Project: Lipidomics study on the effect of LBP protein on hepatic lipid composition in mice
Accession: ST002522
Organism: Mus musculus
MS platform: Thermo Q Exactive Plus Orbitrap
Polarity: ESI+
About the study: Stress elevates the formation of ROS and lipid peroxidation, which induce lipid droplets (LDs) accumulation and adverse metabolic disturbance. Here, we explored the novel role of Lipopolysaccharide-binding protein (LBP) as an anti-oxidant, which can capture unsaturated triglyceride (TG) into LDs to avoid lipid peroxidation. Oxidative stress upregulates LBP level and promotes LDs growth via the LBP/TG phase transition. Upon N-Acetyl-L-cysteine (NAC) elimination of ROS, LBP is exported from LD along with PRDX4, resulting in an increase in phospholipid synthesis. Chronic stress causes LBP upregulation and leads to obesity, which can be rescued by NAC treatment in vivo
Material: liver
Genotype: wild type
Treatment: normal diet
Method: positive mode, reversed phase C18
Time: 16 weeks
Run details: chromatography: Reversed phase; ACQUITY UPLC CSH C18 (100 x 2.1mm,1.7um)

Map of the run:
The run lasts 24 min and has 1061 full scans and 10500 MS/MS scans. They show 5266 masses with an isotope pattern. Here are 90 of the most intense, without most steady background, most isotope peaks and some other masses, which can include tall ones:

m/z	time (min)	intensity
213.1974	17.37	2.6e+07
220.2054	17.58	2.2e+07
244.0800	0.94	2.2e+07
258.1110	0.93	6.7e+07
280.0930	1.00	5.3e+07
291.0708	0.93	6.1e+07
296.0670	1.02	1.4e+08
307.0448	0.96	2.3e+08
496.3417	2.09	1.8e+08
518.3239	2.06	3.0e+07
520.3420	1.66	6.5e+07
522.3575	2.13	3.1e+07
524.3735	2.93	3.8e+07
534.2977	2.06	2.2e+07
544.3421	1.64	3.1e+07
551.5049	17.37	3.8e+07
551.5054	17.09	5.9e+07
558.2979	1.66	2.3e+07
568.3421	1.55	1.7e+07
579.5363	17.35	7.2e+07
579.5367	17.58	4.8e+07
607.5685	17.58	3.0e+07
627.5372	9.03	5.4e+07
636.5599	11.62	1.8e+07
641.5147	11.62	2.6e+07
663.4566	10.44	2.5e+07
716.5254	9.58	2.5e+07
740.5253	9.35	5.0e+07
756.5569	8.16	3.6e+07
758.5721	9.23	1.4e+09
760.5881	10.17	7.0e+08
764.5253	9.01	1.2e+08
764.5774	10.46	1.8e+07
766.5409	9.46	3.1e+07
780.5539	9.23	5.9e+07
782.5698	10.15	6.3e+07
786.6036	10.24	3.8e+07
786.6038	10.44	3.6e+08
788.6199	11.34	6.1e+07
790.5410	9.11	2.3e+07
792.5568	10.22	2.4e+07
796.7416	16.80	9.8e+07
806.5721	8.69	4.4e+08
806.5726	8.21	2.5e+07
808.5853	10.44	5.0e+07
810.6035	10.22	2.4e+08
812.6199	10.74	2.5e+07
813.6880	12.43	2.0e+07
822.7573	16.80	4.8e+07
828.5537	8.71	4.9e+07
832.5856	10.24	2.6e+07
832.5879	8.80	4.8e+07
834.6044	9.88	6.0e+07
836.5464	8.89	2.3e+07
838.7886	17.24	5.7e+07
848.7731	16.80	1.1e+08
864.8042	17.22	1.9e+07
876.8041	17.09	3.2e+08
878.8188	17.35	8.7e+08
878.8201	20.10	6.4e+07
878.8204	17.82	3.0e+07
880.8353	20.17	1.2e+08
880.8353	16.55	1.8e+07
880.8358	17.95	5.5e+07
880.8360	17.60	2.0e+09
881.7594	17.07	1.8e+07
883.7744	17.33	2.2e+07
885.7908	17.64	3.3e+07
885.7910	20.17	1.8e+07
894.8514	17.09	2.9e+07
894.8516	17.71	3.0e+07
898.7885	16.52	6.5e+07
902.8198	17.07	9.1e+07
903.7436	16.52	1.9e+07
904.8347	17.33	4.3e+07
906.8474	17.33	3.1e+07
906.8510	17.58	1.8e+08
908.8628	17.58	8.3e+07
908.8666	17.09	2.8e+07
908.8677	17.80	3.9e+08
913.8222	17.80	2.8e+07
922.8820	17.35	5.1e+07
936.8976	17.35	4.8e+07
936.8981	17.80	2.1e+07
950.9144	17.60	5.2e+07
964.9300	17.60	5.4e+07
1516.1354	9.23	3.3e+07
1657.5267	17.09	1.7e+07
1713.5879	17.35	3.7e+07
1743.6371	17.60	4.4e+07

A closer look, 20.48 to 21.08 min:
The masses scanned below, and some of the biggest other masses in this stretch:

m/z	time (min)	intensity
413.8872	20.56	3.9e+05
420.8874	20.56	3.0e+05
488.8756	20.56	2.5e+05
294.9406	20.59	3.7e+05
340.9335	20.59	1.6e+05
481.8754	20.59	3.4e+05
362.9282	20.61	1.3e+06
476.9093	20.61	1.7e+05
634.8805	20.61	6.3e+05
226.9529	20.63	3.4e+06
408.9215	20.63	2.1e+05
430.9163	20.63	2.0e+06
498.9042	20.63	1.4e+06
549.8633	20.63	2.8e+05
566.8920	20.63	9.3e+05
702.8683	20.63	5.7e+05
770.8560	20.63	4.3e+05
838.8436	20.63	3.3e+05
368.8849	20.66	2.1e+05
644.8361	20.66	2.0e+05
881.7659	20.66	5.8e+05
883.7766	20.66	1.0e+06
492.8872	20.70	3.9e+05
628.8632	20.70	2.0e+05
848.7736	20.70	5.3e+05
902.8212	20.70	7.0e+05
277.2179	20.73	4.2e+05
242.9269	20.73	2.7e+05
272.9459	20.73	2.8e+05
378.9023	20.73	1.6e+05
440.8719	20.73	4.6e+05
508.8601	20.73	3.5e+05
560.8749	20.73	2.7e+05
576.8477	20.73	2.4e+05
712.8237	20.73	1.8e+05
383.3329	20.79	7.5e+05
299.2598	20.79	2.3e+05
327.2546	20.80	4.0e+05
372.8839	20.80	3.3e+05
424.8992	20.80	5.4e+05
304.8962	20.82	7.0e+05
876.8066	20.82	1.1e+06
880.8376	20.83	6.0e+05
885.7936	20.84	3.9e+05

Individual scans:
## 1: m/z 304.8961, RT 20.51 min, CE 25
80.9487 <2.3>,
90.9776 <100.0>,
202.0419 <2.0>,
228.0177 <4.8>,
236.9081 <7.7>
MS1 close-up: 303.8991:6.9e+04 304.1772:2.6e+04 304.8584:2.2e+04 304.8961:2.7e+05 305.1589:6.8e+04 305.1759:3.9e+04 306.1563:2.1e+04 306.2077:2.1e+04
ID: Likely inorganic or metal-containing ion. This scan alone may not settle the call.

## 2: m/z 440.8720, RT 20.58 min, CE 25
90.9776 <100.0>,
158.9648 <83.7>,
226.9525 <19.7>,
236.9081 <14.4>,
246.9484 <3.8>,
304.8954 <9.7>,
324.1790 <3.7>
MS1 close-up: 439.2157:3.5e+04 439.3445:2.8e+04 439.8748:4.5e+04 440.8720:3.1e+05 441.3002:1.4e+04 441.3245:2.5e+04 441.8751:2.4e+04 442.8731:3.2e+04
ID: Likely inorganic or metal-containing ion.

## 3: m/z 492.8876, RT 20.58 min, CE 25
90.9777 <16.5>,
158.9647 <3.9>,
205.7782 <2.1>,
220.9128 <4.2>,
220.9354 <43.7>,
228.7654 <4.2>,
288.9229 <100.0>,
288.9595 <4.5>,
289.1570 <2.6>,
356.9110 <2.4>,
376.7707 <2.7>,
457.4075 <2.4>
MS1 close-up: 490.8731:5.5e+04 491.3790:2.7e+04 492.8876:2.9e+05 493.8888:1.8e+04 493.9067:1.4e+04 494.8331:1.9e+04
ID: Likely inorganic or metal-containing ion.

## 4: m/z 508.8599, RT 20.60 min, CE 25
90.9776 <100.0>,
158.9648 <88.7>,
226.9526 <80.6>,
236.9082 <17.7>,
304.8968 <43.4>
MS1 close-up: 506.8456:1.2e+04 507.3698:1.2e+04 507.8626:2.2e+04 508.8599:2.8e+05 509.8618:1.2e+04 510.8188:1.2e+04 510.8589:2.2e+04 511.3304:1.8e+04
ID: Likely inorganic or metal-containing ion.

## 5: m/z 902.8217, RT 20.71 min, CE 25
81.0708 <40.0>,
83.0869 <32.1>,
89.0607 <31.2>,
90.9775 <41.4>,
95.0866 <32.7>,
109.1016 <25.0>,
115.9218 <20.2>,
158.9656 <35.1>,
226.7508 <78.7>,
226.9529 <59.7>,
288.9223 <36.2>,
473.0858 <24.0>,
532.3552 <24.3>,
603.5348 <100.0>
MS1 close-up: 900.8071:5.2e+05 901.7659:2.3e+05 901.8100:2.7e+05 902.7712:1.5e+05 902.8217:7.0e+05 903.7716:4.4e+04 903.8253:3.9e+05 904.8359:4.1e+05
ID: Tentative composition C57H108NO6+. Much of the strong signal is not assigned to this ion.

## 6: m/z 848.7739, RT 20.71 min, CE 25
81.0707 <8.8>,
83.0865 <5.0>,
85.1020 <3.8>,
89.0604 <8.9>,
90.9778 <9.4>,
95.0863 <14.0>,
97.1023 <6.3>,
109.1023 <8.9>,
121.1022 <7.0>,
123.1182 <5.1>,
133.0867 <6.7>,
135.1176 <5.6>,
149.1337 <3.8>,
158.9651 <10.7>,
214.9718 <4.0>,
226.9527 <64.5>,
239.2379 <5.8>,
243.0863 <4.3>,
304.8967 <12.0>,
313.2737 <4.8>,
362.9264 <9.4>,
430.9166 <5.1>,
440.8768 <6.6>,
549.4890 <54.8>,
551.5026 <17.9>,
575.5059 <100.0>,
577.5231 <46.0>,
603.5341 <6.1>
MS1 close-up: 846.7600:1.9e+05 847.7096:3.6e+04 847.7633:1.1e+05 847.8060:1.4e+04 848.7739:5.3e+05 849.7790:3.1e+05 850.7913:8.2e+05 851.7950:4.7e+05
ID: Level 3: TG 50:2 | C53H98O6 | [M+NH4]+.
Fragment ions:
81.0707 C6H9+
83.0865 C6H11+
95.0863 C7H11+
97.1023 C7H13+
109.1023 C8H13+
121.1022 C9H13+
123.1182 C9H15+
135.1176 C10H15+
239.2379 C16H31O+
575.5059 C37H67O4+
577.5231 C37H69O4+

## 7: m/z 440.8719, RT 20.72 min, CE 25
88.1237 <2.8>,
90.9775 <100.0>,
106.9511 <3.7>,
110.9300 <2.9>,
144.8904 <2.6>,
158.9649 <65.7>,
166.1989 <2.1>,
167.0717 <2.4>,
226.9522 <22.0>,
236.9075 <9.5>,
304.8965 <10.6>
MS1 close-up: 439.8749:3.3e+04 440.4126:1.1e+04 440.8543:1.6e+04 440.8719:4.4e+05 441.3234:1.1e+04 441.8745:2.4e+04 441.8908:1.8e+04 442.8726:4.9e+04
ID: Likely inorganic or metal-containing ion.

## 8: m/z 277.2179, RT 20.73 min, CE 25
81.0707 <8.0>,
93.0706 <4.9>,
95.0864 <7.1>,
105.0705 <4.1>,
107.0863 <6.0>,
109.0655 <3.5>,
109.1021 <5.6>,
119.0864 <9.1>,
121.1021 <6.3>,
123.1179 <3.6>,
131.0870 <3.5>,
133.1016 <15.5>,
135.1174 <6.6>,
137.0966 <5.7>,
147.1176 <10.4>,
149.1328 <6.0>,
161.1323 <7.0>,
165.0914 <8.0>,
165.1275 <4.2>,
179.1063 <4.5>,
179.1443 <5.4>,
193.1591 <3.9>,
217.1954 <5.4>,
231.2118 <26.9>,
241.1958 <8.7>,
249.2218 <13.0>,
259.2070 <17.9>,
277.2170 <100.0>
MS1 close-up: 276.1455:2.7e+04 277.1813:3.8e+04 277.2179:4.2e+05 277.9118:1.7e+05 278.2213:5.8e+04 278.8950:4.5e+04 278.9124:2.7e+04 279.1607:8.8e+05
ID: Ion formula C18H29O2+; adduct and structure open.
Fragment ions:
81.0707 C6H9+
93.0706 C7H9+
95.0864 C7H11+
105.0705 C8H9+
107.0863 C8H11+
109.0655 C7H9O+
109.1021 C8H13+
119.0864 C9H11+
121.1021 C9H13+
123.1179 C9H15+
131.0870 C10H11+
133.1016 C10H13+
135.1174 C10H15+
137.0966 C9H13O+
147.1176 C11H15+
149.1328 C11H17+
165.0914 C10H13O2+
179.1443 C12H19O+ (C6H10O lost)
231.2118 C17H27+ (CH2O2 lost)
259.2070 C18H27O+ (H2O lost)
277.2170 C18H29O2+ (precursor)

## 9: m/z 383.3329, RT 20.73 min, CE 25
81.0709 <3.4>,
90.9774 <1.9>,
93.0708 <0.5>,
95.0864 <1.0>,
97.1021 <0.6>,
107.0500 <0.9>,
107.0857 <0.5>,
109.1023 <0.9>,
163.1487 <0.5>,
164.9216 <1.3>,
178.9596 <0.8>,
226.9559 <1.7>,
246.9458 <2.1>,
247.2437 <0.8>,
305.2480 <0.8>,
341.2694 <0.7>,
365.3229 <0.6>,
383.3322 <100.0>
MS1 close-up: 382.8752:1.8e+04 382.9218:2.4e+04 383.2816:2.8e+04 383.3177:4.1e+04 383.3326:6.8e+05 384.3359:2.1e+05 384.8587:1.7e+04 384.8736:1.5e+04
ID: Ion formula C27H43O+; adduct and structure open.
Structure candidates, most likely first:
0.20 3,5-cholestadien-7-one, CC(C)CCCC(C)C1CCC2C3C(=O)C=C4C=CCCC4(C)C3CCC12C as [M+H]+
0.12 CC(C)CCCC(C)C1CCC2C3=CC=C4CC(=O)CCC4(C)C3CCC21C as [M+H]+
0.06 7-Oxocholesterol, CC(C)CCCC(C)C1CCC2C3C(=O)C=C4CC(O)CCC4(C)C3CCC12C as [M+H-H2O]+
0.05 CC(C)CCCC(C)C1CCC2C3C(C=O)=C4C=CCCC4(C)C3CCC12C as [M+H]+
0.03 CC(C)CCCC(C)C1CCC2C3CC(=O)C4=CC=CCC4(C)C3CCC12C as [M+H]+
0.54 not listed
Fragment ions:
81.0709 C6H9+
93.0708 C7H9+
95.0864 C7H11+
97.1021 C7H13+
107.0500 C7H7O+
107.0857 C8H11+
109.1023 C8H13+
163.1487 C12H19+
247.2437 C18H31+
365.3229 C27H41+ (H2O lost)
383.3322 C27H43O+ (precursor)

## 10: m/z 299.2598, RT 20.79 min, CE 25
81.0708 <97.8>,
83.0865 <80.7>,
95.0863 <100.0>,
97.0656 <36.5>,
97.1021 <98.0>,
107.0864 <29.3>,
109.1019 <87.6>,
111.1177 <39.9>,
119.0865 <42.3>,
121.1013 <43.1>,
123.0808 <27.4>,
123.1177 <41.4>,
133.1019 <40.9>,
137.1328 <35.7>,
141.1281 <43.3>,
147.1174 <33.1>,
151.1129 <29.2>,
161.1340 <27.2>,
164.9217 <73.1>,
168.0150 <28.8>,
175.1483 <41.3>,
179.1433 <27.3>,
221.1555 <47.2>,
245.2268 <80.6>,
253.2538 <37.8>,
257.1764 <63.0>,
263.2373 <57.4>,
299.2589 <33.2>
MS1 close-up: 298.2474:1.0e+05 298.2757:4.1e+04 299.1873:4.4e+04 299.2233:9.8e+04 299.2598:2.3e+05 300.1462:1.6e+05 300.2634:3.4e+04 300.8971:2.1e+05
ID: Ion formula C18H35O3+; adduct and structure open.
Fragment ions:
81.0708 C6H9+
83.0865 C6H11+
95.0863 C7H11+
97.0656 C6H9O+
97.1021 C7H13+
107.0864 C8H11+
109.1019 C8H13+
111.1177 C8H15+
119.0865 C9H11+
121.1013 C9H13+
123.0808 C8H11O+
123.1177 C9H15+
133.1019 C10H13+
137.1328 C10H17+
141.1281 C9H17O+
147.1174 C11H15+
151.1129 C10H15O+
161.1340 C12H17+
253.2538 C17H33O+ (CH2O2 lost)
299.2589 C18H35O3+ (precursor)

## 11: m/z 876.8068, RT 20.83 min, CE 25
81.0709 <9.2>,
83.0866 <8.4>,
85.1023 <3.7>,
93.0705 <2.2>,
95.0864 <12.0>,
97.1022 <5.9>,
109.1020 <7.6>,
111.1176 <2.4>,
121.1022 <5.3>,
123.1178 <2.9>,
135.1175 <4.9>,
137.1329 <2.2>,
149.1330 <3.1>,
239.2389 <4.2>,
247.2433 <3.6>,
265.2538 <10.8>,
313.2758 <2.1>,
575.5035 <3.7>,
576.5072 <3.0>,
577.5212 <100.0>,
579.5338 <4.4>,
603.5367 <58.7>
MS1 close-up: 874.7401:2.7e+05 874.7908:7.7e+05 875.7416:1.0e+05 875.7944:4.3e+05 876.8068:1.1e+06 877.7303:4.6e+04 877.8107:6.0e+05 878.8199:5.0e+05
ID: triacylglycerol; TG 52:2; C55H102O6; [M+NH4]+. Only the total of carbons and double bonds is known.
Fragment ions:
81.0709 C6H9+
83.0866 C6H11+
95.0864 C7H11+
97.1022 C7H13+
109.1020 C8H13+
121.1022 C9H13+
135.1175 C10H15+
239.2389 C16H31O+
265.2538 C18H33O+

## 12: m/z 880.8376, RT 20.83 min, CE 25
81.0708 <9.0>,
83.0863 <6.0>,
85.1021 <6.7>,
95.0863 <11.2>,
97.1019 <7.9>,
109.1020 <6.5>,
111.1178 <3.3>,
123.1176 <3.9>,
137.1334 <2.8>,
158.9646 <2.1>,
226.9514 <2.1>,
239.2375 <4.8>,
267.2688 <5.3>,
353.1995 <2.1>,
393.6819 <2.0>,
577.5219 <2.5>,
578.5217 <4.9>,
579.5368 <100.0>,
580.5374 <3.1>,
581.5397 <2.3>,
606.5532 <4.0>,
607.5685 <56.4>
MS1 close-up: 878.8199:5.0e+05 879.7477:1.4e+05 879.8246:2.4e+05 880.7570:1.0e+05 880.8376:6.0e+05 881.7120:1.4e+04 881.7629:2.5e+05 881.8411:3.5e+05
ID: Lipid: TG 52:0 (C55H106O6, [M+NH4]+).
Fragment ions:
81.0708 C6H9+
83.0863 C6H11+
85.1021 C6H13+
95.0863 C7H11+
97.1019 C7H13+
109.1020 C8H13+

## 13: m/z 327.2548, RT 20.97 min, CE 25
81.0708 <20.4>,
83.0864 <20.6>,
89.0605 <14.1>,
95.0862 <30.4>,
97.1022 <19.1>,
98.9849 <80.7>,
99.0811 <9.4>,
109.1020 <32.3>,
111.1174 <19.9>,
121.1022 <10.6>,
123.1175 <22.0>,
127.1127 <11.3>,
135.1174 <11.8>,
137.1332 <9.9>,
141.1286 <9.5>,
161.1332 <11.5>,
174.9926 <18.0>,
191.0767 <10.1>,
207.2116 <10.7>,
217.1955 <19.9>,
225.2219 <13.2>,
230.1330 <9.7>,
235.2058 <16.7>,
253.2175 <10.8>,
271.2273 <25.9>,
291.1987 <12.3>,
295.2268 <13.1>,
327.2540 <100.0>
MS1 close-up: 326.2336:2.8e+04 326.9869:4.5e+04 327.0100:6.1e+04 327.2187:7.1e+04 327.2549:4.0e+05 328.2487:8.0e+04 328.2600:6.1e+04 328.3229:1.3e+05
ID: Ion formula C19H35O4+; adduct and structure open. This scan alone may not settle the call.
Fragment ions:
81.0708 C6H9+
83.0864 C6H11+
95.0862 C7H11+
97.1022 C7H13+
99.0811 C6H11O+
109.1020 C8H13+
111.1174 C8H15+
121.1022 C9H13+
123.1175 C9H15+
127.1127 C8H15O+
135.1174 C10H15+
137.1332 C10H17+
141.1286 C9H17O+
161.1332 C12H17+
207.2116 C15H27+
253.2175 C16H29O2+ (C3H6O2 lost)
327.2540 C19H35O4+ (precursor)

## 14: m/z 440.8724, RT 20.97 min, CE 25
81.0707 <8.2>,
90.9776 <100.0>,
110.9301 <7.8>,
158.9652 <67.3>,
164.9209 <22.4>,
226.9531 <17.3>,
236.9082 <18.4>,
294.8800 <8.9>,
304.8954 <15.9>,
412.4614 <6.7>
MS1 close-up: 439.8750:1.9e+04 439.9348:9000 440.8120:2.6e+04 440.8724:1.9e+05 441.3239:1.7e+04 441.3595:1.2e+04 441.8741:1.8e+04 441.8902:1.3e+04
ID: Likely inorganic or metal-containing ion.

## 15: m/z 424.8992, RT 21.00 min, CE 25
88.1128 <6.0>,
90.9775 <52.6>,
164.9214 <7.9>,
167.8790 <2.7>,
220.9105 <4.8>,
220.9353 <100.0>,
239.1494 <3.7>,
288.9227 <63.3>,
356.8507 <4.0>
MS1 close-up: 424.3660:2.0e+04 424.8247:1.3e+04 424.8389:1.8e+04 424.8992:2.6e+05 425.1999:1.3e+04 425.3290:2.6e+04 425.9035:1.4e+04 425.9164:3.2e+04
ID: Likely inorganic or metal-containing ion. This scan alone may not settle the call.

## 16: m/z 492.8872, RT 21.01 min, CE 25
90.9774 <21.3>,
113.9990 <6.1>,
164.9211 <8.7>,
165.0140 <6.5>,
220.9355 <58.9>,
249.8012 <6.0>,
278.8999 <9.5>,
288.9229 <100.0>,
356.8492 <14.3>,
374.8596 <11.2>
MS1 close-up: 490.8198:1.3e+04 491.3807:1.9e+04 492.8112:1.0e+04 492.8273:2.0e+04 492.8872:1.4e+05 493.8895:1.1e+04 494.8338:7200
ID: Likely inorganic or metal-containing ion.

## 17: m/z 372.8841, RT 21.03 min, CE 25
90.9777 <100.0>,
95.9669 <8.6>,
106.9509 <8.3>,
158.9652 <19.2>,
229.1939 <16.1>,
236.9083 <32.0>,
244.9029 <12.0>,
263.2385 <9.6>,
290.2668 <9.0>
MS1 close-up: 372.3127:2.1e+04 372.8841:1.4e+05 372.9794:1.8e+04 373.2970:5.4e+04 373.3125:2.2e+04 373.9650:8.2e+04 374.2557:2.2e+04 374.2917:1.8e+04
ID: Likely inorganic or metal-containing ion.

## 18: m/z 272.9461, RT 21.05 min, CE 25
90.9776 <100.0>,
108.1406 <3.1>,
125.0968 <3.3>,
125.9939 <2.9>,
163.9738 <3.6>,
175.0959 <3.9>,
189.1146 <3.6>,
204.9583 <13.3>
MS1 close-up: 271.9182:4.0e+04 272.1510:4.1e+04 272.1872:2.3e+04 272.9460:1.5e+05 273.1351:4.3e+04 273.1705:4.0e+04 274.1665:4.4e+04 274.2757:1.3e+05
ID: Likely inorganic or metal-containing ion.

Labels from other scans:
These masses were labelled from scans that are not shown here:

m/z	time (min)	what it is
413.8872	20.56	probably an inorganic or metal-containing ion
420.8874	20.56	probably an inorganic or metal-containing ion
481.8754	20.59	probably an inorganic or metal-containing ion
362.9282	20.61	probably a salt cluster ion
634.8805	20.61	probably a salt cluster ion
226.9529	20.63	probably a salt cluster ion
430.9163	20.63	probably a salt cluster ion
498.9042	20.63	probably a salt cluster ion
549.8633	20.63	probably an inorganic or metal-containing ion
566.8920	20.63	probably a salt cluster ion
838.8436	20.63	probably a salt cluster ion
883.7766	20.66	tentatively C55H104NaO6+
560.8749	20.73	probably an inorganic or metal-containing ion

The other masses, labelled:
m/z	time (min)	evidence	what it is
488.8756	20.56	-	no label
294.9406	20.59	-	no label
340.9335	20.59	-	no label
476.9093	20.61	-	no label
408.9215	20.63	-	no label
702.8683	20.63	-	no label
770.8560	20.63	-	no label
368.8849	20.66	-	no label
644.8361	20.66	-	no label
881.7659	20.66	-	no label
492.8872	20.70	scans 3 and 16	probably an inorganic or metal-containing ion
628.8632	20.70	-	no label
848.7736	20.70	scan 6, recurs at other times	TG 50:2, C53H98O6 [M+NH4]+ (perhaps background, or a peak's tail)
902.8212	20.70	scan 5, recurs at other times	tentatively C57H108NO6+ (the spectrum may be mixed) (perhaps background, or a peak's tail)
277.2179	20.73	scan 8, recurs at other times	C18H29O2+ (perhaps background, or a peak's tail)
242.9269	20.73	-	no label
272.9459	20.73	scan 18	probably an inorganic or metal-containing ion
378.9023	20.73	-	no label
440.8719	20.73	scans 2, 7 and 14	probably an inorganic or metal-containing ion
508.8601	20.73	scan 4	probably an inorganic or metal-containing ion
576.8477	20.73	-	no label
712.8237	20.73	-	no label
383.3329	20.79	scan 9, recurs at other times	C27H43O+ (perhaps background, or a peak's tail)
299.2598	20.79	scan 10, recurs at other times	C18H35O3+ (perhaps background, or a peak's tail)
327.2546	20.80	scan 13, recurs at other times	probably C19H35O4+ (perhaps background, or a peak's tail)
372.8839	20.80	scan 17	probably an inorganic or metal-containing ion
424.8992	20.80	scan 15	probably an inorganic or metal-containing ion
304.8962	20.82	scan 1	probably an inorganic or metal-containing ion
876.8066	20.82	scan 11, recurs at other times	TG 52:2, C55H102O6 [M+NH4]+ (perhaps background, or a peak's tail)
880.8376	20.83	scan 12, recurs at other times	TG 52:0, C55H106O6 [M+NH4]+ (perhaps background, or a peak's tail)
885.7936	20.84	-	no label